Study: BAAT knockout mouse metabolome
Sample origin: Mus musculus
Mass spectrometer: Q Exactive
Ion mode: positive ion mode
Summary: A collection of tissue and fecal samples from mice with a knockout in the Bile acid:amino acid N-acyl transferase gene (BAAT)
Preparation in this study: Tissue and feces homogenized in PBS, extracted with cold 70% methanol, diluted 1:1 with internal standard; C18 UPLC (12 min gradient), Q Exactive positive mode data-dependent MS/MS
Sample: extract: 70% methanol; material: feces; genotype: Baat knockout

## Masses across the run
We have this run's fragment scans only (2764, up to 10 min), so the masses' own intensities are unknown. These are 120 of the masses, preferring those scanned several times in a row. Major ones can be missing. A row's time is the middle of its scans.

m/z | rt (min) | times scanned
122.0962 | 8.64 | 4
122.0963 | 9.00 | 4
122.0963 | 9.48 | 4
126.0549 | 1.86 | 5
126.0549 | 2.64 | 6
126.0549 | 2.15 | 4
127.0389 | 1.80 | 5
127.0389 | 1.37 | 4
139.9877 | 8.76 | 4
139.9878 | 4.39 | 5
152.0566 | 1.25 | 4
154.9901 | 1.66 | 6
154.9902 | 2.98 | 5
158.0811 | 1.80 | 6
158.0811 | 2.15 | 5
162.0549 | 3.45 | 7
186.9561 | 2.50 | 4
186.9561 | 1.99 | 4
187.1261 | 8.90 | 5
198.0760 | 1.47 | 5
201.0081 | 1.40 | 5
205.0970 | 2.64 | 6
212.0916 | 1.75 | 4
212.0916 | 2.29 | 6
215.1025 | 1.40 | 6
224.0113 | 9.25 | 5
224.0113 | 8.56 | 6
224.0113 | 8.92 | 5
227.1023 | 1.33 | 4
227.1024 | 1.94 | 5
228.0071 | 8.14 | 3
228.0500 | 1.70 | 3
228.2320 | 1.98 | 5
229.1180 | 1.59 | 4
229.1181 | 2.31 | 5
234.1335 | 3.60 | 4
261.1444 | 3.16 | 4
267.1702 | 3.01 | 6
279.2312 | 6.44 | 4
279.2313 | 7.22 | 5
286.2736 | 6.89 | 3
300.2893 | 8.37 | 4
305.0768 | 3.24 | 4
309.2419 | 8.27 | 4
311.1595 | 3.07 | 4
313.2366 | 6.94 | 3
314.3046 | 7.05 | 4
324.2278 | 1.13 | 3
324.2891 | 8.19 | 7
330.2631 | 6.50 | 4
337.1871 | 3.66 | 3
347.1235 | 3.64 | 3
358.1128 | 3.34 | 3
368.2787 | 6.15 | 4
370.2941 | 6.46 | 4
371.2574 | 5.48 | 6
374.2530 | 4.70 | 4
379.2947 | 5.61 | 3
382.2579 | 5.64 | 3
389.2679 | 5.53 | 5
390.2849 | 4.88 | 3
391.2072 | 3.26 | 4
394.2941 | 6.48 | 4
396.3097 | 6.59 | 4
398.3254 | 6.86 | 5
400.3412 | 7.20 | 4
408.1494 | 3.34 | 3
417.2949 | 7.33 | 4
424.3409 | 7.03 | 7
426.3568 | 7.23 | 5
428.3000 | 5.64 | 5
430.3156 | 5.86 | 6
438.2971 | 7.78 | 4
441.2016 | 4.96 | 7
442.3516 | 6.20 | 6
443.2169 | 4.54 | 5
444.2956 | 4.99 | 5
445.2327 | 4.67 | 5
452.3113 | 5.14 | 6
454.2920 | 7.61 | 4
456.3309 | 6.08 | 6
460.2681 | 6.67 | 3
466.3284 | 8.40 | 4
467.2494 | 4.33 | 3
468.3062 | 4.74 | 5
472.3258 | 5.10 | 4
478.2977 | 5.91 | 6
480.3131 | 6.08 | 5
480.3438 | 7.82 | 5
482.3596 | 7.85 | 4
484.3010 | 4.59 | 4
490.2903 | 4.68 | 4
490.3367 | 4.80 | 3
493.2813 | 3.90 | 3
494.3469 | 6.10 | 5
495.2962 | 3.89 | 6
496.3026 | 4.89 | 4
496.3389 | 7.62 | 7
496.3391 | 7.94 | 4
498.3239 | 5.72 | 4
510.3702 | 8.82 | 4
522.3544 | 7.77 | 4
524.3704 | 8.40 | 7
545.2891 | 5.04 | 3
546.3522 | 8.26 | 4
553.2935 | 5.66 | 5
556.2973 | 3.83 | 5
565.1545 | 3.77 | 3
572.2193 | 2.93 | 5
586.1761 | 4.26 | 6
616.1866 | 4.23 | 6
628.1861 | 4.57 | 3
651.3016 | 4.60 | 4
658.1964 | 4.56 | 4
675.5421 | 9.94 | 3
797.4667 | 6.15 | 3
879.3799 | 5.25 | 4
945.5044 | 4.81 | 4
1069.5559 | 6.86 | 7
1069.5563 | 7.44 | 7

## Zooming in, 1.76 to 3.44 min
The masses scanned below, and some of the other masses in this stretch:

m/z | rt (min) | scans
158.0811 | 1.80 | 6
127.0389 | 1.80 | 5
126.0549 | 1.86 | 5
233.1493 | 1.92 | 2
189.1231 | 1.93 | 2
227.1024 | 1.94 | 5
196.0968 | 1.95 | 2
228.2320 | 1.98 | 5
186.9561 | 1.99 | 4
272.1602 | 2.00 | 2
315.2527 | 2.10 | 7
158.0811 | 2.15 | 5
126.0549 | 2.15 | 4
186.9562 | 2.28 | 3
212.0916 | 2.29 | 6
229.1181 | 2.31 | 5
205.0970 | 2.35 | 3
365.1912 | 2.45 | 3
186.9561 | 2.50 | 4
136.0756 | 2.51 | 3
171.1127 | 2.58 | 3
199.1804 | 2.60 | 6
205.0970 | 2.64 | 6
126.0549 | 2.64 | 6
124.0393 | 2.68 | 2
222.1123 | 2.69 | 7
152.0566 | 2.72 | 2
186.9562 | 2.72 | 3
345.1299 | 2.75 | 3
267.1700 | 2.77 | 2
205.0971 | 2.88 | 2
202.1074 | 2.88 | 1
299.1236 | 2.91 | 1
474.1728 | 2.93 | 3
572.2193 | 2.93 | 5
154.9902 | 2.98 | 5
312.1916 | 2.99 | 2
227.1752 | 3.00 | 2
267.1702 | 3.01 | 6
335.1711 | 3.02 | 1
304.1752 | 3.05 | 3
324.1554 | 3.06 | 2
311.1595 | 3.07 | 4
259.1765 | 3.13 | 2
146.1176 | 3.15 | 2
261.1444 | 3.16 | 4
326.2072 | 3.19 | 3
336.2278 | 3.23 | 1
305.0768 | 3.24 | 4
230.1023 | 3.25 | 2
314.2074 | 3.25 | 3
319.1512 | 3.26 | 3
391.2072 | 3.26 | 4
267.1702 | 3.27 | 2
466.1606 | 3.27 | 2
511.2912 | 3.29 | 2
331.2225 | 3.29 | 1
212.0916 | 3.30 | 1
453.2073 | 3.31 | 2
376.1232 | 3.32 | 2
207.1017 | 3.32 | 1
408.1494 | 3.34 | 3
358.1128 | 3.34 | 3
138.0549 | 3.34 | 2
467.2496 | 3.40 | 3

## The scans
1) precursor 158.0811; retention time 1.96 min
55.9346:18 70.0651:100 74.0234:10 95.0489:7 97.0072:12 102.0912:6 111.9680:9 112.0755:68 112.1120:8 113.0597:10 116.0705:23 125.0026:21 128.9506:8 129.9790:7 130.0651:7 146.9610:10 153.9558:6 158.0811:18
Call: Likely N-acetylproline, CC(=O)N1CCCC1C(=O)O (C7H11NO3, [M+H]+). Likely class: Carboxylic acids and derivatives.
Peak formulas, by exact mass:
- 158.0811 C7H12NO3+ (precursor)
- 116.0705 C5H10NO2+ loss of C2H2O
- 113.0597 C6H9O2+ loss of CH3NO
- 112.0755 C6H10NO+ loss of CH2O2
- 102.0912 C5H12NO+ loss of C2O2
- 95.0489 C6H7O+ loss of CH5NO2
- 74.0234 C2H4NO2+ loss of C5H8O
- 70.0651 C4H8N+ pyrrolinium (proline/pyrrolidine immonium)
Chance of each structure for C7H11NO3 [M+H]+:
- N-acetylproline, CC(=O)N1CCCC1C(=O)O (82%)
- something else (18%)

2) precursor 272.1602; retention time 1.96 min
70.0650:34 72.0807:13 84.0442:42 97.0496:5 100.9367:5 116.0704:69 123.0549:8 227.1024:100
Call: Likely formula C12H21N3O4 ([M+H]+, ion C12H22N3O4+). This scan alone may not settle the call.
Peak formulas, by exact mass:
- 227.1024 C10H15N2O4+ loss of C2H7N
- 123.0549 C6H7N2O+
- 116.0704 C5H10NO2+
- 84.0442 C4H6NO+
- 72.0807 C4H10N+
- 70.0650 C4H8N+

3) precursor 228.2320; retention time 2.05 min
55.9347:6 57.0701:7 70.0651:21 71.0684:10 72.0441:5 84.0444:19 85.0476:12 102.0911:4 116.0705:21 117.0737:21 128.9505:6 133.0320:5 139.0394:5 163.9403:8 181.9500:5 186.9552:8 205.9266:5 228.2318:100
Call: Best ion formula, uncertain: C14H30NO+.

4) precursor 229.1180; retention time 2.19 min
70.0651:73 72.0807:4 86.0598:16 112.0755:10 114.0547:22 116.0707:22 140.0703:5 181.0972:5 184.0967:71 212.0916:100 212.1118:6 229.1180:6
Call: Likely formula C10H16N2O4 ([M+H]+, ion C10H17N2O4+). Likely class: Carboxylic acids and derivatives.
Peak formulas, by exact mass:
- 229.1180 C10H17N2O4+ (precursor)
- 212.0916 C10H14NO4+ loss of NH3
- 184.0967 C9H14NO3+ loss of CH3NO
- 181.0972 C9H13N2O2+ loss of CH4O2
- 140.0703 C7H10NO2+ loss of C3H7NO2
- 116.0707 C5H10NO2+
- 114.0547 C5H8NO2+
- 112.0755 C6H10NO+
- 86.0598 C4H8NO+
- 72.0807 C4H10N+
- 70.0651 C4H8N+
Chance of each structure for C10H16N2O4 [M+H]+:
- NC(=O)CCCC(=O)N1CCCC1C(=O)O (in silico) (21%)
- something else (79%)

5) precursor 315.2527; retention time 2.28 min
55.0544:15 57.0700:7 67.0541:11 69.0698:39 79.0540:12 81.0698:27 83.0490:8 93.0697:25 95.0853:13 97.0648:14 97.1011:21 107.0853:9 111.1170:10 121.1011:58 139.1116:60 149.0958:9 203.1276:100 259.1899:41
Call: [M+H]+, C18H34O4, C(=O)(CCCCCCCCC(=O)OCCCC)OCCCC, Dibutyl sebacate [level 2]. Compound class: Fatty Acyls.
Peak formulas, by exact mass:
- 259.1899 C14H27O4+ from *OC(=O)CCCCCCCCC(=O)OCCCC
- 203.1276 C10H19O4+
- 149.0958 C10H13O+
- 139.1116 C9H15O+
- 121.1011 C9H13+
- 111.1170 C8H15+
- 107.0853 C8H11+
- 97.1011 C7H13+
- 97.0648 C6H9O+
- 95.0853 C7H11+
- 93.0697 C7H9+
- 83.0490 C5H7O+
- 81.0698 C6H9+
- 79.0540 C6H7+
- 69.0698 C5H9+
- 67.0541 C5H7+
- 57.0700 C4H9+ from *CCCC
- 55.0544 C4H7+

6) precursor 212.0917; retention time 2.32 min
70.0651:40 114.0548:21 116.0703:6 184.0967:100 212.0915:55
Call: Comes out with scan 4, and together they fit one molecule, C10H16N2O4, as [M+H]+ there and [M+H-NH3]+ here. That would make the ion C10H14NO4+.
Peak formulas, by exact mass:
- 212.0915 C10H14NO4+ (precursor)
- 184.0967 C9H14NO3+ loss of CO
- 116.0703 C5H10NO2+ loss of C5H4O2
- 114.0548 C5H8NO2+ loss of C5H6O2
- 70.0651 C4H8N+

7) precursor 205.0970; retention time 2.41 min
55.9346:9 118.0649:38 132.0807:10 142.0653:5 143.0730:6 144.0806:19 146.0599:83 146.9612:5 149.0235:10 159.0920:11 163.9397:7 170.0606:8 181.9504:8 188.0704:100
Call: Neutral formula C11H12N2O2 ([M+H]+); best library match Tryptophan, SMILES NC(Cc1c[nH]c2ccccc12)C(=O)O. Class: Organoheterocyclic compounds / Indoles and derivatives.
Peak formulas, by exact mass:
- 188.0704 C11H10NO2+ loss of NH3
- 170.0606 C11H8NO+ loss of H2O + NH3
- 159.0920 C10H11N2+ tryptophan immonium
- 146.0599 C9H8NO+ loss of C2H5NO
- 144.0806 C10H10N+ loss of CH3NO2
- 142.0653 C10H8N+ loss of CH5NO2
- 132.0807 C9H10N+ from *Cc1c[nH]c2ccccc12
- 118.0649 C8H8N+ from *c1c[nH]c2ccccc12

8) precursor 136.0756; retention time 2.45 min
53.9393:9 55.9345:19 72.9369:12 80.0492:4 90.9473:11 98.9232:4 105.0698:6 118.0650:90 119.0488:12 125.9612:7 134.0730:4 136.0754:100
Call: Composition C8H10NO+; not identified further.
Peak formulas, by exact mass:
- 136.0754 C8H10NO+ (precursor)
- 119.0488 C8H7O+ loss of NH3
- 118.0650 C8H8N+ loss of H2O
- 80.0492 C5H6N+ loss of C3H4O

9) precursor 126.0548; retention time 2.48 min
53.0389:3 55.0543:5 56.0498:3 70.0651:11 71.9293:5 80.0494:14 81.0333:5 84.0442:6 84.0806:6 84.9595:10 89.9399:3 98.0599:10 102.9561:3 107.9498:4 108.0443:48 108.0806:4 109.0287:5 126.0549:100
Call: Likely formula C6H7NO2 ([M+H]+, ion C6H8NO2+).
Peak formulas, by exact mass:
- 126.0549 C6H8NO2+ (precursor)
- 109.0287 C6H5O2+ loss of NH3
- 108.0443 C6H6NO+ loss of H2O
- 98.0599 C5H8NO+ loss of CO
- 84.0442 C4H6NO+ loss of C2H2O
- 81.0333 C5H5O+ loss of CH3NO
- 80.0494 C5H6N+ loss of CH2O2
- 70.0651 C4H8N+ loss of C2O2
- 56.0498 C3H6N+ loss of C3H2O2
- 55.0543 C4H7+ loss of C2HNO2
- 53.0389 C4H5+ loss of C2H3NO2
Chance of each structure for C6H7NO2 [M+H]+:
- 4-Aminocatechol, Nc1ccc(O)c(O)c1 (13%)
- 3-aminobenzene-1,2-diol, Nc1cccc(O)c1O (3%)
- 4-aminobenzene-1,3-diol, Nc1ccc(O)cc1O (3%)
- something else (81%)

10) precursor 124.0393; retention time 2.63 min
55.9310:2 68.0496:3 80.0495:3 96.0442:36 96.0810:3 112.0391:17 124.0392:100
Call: Composition C6H6NO2+; not identified further.
Peak formulas, by exact mass:
- 124.0392 C6H6NO2+ (precursor)
- 96.0442 C5H6NO+ loss of CO
- 80.0495 C5H6N+ loss of CO2
- 68.0496 C4H6N+ loss of C2O2

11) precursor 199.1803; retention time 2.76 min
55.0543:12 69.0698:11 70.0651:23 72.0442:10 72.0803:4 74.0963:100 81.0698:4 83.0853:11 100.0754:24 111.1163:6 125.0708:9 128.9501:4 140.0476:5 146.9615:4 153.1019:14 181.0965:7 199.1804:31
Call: Likely formula C11H22N2O ([M+H]+, ion C11H23N2O+). Likely class: Organic carbonic acids and derivatives.
Peak formulas, by exact mass:
- 199.1804 C11H23N2O+ (precursor)
- 111.1163 C8H15+ loss of C3H8N2O
- 100.0754 C5H10NO+ loss of C6H13N
- 83.0853 C6H11+
- 81.0698 C6H9+
- 74.0963 C4H12N+
- 72.0803 C4H10N+
- 72.0442 C3H6NO+
- 70.0651 C4H8N+
- 69.0698 C5H9+
- 55.0543 C4H7+
Chance of each structure for C11H22N2O [M+H]+:
- 3-cyclohexyl-1,1-diethylurea, CCN(CC)C(=O)NC1CCCCC1 (39%)
- 3-(cyclopentylmethyl)-1,1-diethylurea, CCN(CC)C(=O)NCC1CCCC1 (3%)
- something else (58%)

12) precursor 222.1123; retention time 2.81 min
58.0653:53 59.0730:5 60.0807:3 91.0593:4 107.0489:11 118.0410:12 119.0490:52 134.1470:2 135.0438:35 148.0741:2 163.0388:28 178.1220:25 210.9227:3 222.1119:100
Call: Composition C12H16NO3+; not identified further.
Peak formulas, by exact mass:
- 222.1119 C12H16NO3+ (precursor)
- 178.1220 C11H16NO+ loss of CO2
- 163.0388 C9H7O3+ loss of C3H9N
- 135.0438 C8H7O2+ loss of C4H9NO
- 119.0490 C8H7O+
- 118.0410 C8H6O+•
- 107.0489 C7H7O+
- 60.0807 C3H10N+
- 58.0653 C3H8N+

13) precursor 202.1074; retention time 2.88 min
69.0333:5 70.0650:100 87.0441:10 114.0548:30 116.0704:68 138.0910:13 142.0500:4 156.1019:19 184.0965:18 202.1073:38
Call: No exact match. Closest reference: 3-hydroxybutyroyl 2-aminopentanoic acid, CCCC(NC(=O)CC(C)O)C(=O)O ([M+H]+ 204.1230), shifted by -2.0157 (-H2). Ion C9H16NO4+, neutral C9H15NO4. Reads as two fewer hydrogens (one more ring or double bond).
Peak formulas, by exact mass:
- 202.1073 C9H16NO4+ (precursor)
- 184.0965 C9H14NO3+ loss of H2O
- 156.1019 C8H14NO2+ loss of CH2O2
- 138.0910 C8H12NO+ loss of CH2O2 + H2O
- 116.0704 C5H10NO2+ loss of C4H6O2
- 114.0548 C5H8NO2+ loss of C4H8O2
- 87.0441 C4H7O2+
- 70.0650 C4H8N+
- 69.0333 C4H5O+

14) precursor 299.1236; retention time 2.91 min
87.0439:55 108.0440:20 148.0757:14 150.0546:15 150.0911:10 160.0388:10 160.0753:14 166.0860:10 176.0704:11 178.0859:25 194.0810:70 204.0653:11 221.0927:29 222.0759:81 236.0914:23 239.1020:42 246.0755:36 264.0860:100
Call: Composition C13H19N2O6+; not identified further.
Peak formulas, by exact mass:
- 264.0860 C13H14NO5+ loss of H2O + NH3
- 246.0755 C13H12NO4+ loss of 2 H2O + NH3
- 239.1020 C11H15N2O4+ loss of C2H4O2
- 236.0914 C12H14NO4+ loss of CH5NO2
- 222.0759 C11H12NO4+ loss of C2H7NO2
- 204.0653 C11H10NO3+
- 194.0810 C10H12NO3+
- 178.0859 C10H12NO2+
- 176.0704 C10H10NO2+
- 166.0860 C9H12NO2+
- 160.0753 C10H10NO+
- 160.0388 C9H6NO2+
- 150.0911 C9H12NO+
- 150.0546 C8H8NO2+
- 148.0757 C9H10NO+
- 108.0440 C6H6NO+
- 87.0439 C4H7O2+

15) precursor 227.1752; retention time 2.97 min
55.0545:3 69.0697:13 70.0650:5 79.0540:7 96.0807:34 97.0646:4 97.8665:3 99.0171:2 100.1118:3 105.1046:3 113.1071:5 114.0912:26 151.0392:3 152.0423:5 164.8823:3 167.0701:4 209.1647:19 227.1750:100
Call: Composition C12H23N2O2+; not identified further.
Peak formulas, by exact mass:
- 227.1750 C12H23N2O2+ (precursor)
- 209.1647 C12H21N2O+ loss of H2O
- 114.0912 C6H12NO+
- 113.1071 C6H13N2+
- 100.1118 C6H14N+
- 97.0646 C6H9O+
- 96.0807 C6H10N+
- 79.0540 C6H7+
- 70.0650 C4H8N+
- 69.0697 C5H9+
- 55.0545 C4H7+

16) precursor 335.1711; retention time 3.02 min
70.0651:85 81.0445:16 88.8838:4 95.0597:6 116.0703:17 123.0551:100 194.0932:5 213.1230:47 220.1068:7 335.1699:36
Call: Likely formula C16H22N4O4 ([M+H]+, ion C16H23N4O4+). Likely class: Carboxylic acids and derivatives.
Peak formulas, by exact mass:
- 335.1699 C16H23N4O4+ (precursor)
- 220.1068 C11H14N3O2+
- 213.1230 C10H17N2O3+
- 123.0551 C6H7N2O+
- 116.0703 C5H10NO2+
- 95.0597 C5H7N2+
- 81.0445 C4H5N2+
- 70.0651 C4H8N+
Chance of each structure for C16H22N4O4 [M+H]+:
- O=C(O)C1CCCN1C(=O)C1CCCN1C(=O)CCc1cnc[nH]1 (in silico) (22%)
- something else (78%)

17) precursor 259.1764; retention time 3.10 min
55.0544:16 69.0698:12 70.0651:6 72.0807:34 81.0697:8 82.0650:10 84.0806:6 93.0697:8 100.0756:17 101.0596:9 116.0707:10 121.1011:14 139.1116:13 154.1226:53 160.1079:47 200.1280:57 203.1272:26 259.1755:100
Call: Likely formula C11H22N4O3 ([M+H]+, ion C11H23N4O3+). Likely class: Carboxylic acids and derivatives.
Peak formulas, by exact mass:
- 259.1755 C11H23N4O3+ (precursor)
- 200.1280 C10H18NO3+ loss of CH5N3
- 160.1079 C6H14N3O2+ loss of C5H9NO
- 154.1226 C9H16NO+
- 139.1116 C9H15O+
- 121.1011 C9H13+
- 116.0707 C5H10NO2+
- 101.0596 C5H9O2+
- 100.0756 C5H10NO+
- 93.0697 C7H9+
- 84.0806 C5H10N+
- 82.0650 C5H8N+
- 81.0697 C6H9+
- 72.0807 C4H10N+
- 70.0651 C4H8N+
- 69.0698 C5H9+
- 55.0544 C4H7+
Chance of each structure for C11H22N4O3 [M+H]+:
- CC(C)C(NC(=O)CCCCNC(=N)N)C(=O)O (in silico) (18%)
- 5-[5-(diaminomethylideneamino)pentanoylamino]pentanoic acid, NC(N)=NCCCCC(=O)NCCCCC(=O)O (4%)
- something else (78%)

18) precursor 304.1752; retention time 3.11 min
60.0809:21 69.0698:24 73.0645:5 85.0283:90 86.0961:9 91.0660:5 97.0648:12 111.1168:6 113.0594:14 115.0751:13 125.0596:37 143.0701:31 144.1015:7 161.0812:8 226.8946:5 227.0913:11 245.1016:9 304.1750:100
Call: Fragments are those of a acylcarnitine. Mass fits CAR 7:1;O2, C14H25NO6, as [M+H]+. Only the carbons, unsaturation and extra oxygens of the chain are known.
Peak formulas, by exact mass:
- 304.1750 C14H26NO6+ (precursor)
- 245.1016 C11H17O6+ loss of C3H9N
- 227.0913 C11H15O5+
- 161.0812 C7H13O4+
- 144.1015 C7H14NO2+
- 143.0701 C7H11O3+
- 125.0596 C7H9O2+
- 115.0751 C6H11O2+
- 113.0594 C6H9O2+
- 111.1168 C8H15+
- 97.0648 C6H9O+
- 86.0961 C5H12N+
- 85.0283 C4H5O2+
- 73.0645 C4H9O+
- 69.0698 C5H9+
- 60.0809 C3H10N+

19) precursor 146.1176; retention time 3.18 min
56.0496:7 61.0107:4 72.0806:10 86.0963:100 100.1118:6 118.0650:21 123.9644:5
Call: Composition C7H16NO2+; not identified further. Likely class: Carboxylic acids and derivatives.
Peak formulas, by exact mass:
- 100.1118 C6H14N+ loss of CH2O2
- 86.0963 C5H12N+ loss of C2H4O2
- 72.0806 C4H10N+ loss of C3H6O2
- 56.0496 C3H6N+ loss of C4H10O2

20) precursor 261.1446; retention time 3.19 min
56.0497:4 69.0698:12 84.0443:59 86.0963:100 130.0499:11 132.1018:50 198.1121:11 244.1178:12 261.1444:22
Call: Level 2: gamma-Glutamylleucine | C11H20N2O5 | [M+H]+ | CC(C)CC(NC(=O)CCC(N)C(=O)O)C(=O)O Isomers are not excluded. (Organic acids and derivatives / Carboxylic acids and derivatives).
Peak formulas, by exact mass:
- 261.1444 C11H21N2O5+ (precursor)
- 244.1178 C11H18NO5+ loss of NH3
- 198.1121 C10H16NO3+ loss of CH5NO2
- 132.1018 C6H14NO2+
- 130.0499 C5H8NO3+
- 86.0963 C5H12N+
- 84.0443 C4H6NO+
- 56.0497 C3H6N+

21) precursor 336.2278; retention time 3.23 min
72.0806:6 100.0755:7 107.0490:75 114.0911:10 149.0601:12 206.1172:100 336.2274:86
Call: Likely formula C18H29N3O3 ([M+H]+, ion C18H30N3O3+). Likely class: Phenols.
Peak formulas, by exact mass:
- 336.2274 C18H30N3O3+ (precursor)
- 206.1172 C12H16NO2+
- 149.0601 C9H9O2+
- 114.0911 C6H12NO+
- 107.0490 C7H7O+
- 100.0755 C5H10NO+
- 72.0806 C4H10N+
Chance of each structure for C18H29N3O3 [M+H]+:
- CC(=O)NCCCCNCCCNC(=O)CCc1ccc(O)cc1 (in silico) (20%)
- CC(=O)NCCCNCCCCNC(=O)CCc1ccc(O)cc1 (in silico) (3%)
- something else (77%)

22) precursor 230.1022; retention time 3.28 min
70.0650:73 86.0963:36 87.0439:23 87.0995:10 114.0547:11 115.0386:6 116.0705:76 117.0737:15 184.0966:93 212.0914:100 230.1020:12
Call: Likely formula C10H15NO5 ([M+H]+, ion C10H16NO5+). Likely class: Carboxylic acids and derivatives.
Peak formulas, by exact mass:
- 230.1020 C10H16NO5+ (precursor)
- 212.0914 C10H14NO4+ loss of H2O
- 184.0966 C9H14NO3+ loss of CH2O2
- 116.0705 C5H10NO2+
- 115.0386 C5H7O3+
- 114.0547 C5H8NO2+
- 87.0439 C4H7O2+
- 86.0963 C5H12N+
- 70.0650 C4H8N+
Chance of each structure for C10H15NO5 [M+H]+:
- 1-(4-carboxybutanoyl)pyrrolidine-2-carboxylic acid, O=C(O)CCCC(=O)N1CCCC1C(=O)O (16%)
- CC(CC(=O)O)C(=O)N1CCCC1C(=O)O (16%)
- 1-[(3R)-3-carboxybutanoyl]pyrrolidine-2-carboxylic acid, CC(CC(=O)N1CCCC1C(=O)O)C(=O)O (16%)
- something else (52%)

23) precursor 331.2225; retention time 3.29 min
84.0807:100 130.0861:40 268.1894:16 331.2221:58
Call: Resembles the [M+H]+ spectrum of Lys-C8:0 (CCCCCCCC(=O)NC(CCCCN)C(=O)O, m/z 273.2173); the precursor differs by +C2H2O2. That gives C16H30N2O5 ([M+H]+). The scaffold is a hypothesis.
Peak formulas, by exact mass:
- 331.2221 C16H31N2O5+ (precursor)
- 268.1894 C15H26NO3+ loss of CH5NO2
- 130.0861 C6H12NO2+
- 84.0807 C5H10N+

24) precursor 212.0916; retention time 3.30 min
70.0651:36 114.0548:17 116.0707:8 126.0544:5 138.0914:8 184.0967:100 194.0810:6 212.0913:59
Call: Comes out with scan 22, and the two masses fit one molecule, C10H15NO5, as [M+H]+ there and [M+H-H2O]+ here. So this ion is probably C10H14NO4+.
Peak formulas, by exact mass:
- 212.0913 C10H14NO4+ (precursor)
- 194.0810 C10H12NO3+ loss of H2O
- 184.0967 C9H14NO3+ loss of CO
- 138.0914 C8H12NO+ loss of C2H2O3
- 126.0544 C6H8NO2+ loss of C4H6O2
- 116.0707 C5H10NO2+ loss of C5H4O2
- 114.0548 C5H8NO2+ loss of C5H6O2
- 70.0651 C4H8N+

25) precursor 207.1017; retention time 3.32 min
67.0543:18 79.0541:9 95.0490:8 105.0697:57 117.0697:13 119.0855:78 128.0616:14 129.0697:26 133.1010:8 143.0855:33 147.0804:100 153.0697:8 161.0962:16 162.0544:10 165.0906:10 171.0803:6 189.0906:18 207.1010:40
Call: Composition C12H15O3+; not identified further.
Peak formulas, by exact mass:
- 207.1010 C12H15O3+ (precursor)
- 189.0906 C12H13O2+ loss of H2O
- 171.0803 C12H11O+ loss of 2 H2O
- 165.0906 C10H13O2+ loss of C2H2O
- 161.0962 C11H13O+ loss of CH2O2
- 153.0697 C12H9+ loss of 3 H2O
- 147.0804 C10H11O+ loss of C2H4O2
- 143.0855 C11H11+ loss of CH2O2 + H2O
- 133.1010 C10H13+ loss of C2H2O3
- 129.0697 C10H9+ loss of C2H6O3
- 128.0616 C10H8+•
- 119.0855 C9H11+ loss of C3H4O3
- 117.0697 C9H9+ loss of C3H6O3
- 105.0697 C8H9+
- 95.0490 C6H7O+
- 79.0541 C6H7+
- 67.0543 C5H7+

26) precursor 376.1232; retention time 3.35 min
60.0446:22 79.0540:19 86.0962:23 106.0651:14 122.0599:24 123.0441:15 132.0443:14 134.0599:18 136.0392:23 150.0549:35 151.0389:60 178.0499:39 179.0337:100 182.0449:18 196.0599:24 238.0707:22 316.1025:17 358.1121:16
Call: Composition C15H22NO10+; not identified further.
Peak formulas, by exact mass:
- 358.1121 C15H20NO9+ loss of H2O
- 316.1025 C13H18NO8+ loss of C2H4O2
- 238.0707 C11H12NO5+
- 196.0599 C9H10NO4+
- 182.0449 C8H8NO4+
- 179.0337 C9H7O4+
- 178.0499 C9H8NO3+
- 151.0389 C8H7O3+
- 150.0549 C8H8NO2+
- 136.0392 C7H6NO2+
- 134.0599 C8H8NO+
- 132.0443 C8H6NO+
- 123.0441 C7H7O2+
- 122.0599 C7H8NO+
- 106.0651 C7H8N+
- 86.0962 C5H12N+
- 79.0540 C6H7+
- 60.0446 C2H6NO+

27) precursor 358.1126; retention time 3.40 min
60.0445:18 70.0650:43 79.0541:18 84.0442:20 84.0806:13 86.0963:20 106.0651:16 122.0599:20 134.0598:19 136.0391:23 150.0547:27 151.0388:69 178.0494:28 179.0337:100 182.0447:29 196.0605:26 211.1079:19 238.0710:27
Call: Composition C15H20NO9+; not identified further. Likely class: Carboxylic acids and derivatives.
Peak formulas, by exact mass:
- 238.0710 C11H12NO5+
- 196.0605 C9H10NO4+
- 182.0447 C8H8NO4+
- 179.0337 C9H7O4+
- 178.0494 C9H8NO3+
- 151.0388 C8H7O3+
- 150.0547 C8H8NO2+
- 136.0391 C7H6NO2+
- 134.0598 C8H8NO+
- 122.0599 C7H8NO+
- 106.0651 C7H8N+
- 86.0963 C5H12N+
- 84.0806 C5H10N+
- 84.0442 C4H6NO+
- 79.0541 C6H7+
- 70.0650 C4H8N+
- 60.0445 C2H6NO+

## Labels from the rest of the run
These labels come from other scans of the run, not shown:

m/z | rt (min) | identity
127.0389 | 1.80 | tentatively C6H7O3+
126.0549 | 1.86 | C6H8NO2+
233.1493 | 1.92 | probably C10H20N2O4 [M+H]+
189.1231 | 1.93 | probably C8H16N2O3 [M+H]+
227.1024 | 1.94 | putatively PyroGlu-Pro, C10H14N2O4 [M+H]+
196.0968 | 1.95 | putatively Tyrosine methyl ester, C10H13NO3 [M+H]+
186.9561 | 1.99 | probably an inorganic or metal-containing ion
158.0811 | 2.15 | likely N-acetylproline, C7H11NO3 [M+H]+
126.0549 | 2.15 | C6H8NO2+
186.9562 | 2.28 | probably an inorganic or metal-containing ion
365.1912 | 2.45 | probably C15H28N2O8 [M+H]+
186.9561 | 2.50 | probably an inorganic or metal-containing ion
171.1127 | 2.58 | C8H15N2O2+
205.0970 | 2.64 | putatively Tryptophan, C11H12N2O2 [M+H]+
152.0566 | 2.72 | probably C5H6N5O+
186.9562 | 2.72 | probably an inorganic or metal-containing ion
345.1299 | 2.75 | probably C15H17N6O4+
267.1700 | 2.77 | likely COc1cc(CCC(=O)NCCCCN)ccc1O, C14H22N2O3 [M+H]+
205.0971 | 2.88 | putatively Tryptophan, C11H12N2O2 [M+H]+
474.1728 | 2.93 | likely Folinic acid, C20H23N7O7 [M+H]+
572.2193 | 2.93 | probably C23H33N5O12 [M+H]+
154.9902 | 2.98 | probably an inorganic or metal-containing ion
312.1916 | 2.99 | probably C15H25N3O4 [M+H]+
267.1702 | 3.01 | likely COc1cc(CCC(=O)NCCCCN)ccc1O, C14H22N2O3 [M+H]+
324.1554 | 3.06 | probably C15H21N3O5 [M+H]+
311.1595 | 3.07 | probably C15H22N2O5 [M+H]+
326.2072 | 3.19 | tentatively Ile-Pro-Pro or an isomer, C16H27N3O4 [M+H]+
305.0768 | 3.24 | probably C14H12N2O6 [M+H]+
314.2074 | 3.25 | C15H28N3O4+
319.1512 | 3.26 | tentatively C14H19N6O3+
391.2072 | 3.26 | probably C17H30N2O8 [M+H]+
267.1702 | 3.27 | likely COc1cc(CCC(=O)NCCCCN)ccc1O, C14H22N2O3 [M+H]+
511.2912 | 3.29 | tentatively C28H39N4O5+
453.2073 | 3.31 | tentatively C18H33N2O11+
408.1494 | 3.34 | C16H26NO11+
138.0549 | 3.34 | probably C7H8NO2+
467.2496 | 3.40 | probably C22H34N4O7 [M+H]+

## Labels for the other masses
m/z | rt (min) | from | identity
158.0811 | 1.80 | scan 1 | likely N-acetylproline, C7H11NO3 [M+H]+
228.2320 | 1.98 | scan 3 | tentatively C14H30NO+
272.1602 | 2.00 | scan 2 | probably C12H21N3O4 [M+H]+
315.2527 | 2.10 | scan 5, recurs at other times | putatively Dibutyl sebacate, C18H34O4 [M+H]+, usually a lab contaminant (perhaps background, or a peak's tail)
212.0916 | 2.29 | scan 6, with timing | probably [M+H-NH3]+ of the molecule that gives 229.1181 (C10H16N2O4)
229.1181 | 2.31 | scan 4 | probably C10H16N2O4 [M+H]+
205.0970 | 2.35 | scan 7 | putatively Tryptophan, C11H12N2O2 [M+H]+
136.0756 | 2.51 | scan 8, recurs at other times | C8H10NO+ (perhaps background, or a peak's tail)
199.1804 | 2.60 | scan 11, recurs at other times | probably C11H22N2O [M+H]+ (perhaps background, or a peak's tail)
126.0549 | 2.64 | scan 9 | probably C6H7NO2 [M+H]+
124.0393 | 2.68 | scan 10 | C6H6NO2+
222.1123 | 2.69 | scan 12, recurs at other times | C12H16NO3+ (perhaps background, or a peak's tail)
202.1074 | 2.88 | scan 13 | probably C9H15NO4 [M+H]+
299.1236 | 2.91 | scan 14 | C13H19N2O6+
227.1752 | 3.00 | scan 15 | C12H23N2O2+
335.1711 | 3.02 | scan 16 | probably C16H22N4O4 [M+H]+
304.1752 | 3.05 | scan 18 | CAR 7:1;O2, C14H25NO6 [M+H]+
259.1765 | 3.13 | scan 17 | probably C11H22N4O3 [M+H]+
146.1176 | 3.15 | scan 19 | C7H16NO2+
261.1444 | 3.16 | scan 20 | putatively gamma-Glutamylleucine or an isomer, C11H20N2O5 [M+H]+
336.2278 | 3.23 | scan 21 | probably C18H29N3O3 [M+H]+
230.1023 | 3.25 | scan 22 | probably C10H15NO5 [M+H]+
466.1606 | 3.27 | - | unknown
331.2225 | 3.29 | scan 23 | probably C16H30N2O5 [M+H]+
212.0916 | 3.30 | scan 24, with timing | probably [M+H-H2O]+ of the molecule that gives 230.1023 (C10H15NO5)
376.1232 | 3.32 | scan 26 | C15H22NO10+
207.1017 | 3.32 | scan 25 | C12H15O3+
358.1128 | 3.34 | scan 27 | C15H20NO9+

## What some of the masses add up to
- At 2.31 min, 2 masses probably come from one molecule, C10H16N2O4: 229.1181 [M+H]+ and 212.0916 [M+H-NH3]+.
- At 3.25 min, 2 masses probably come from one molecule, C10H15NO5: 230.1023 [M+H]+ and 212.0916 [M+H-H2O]+.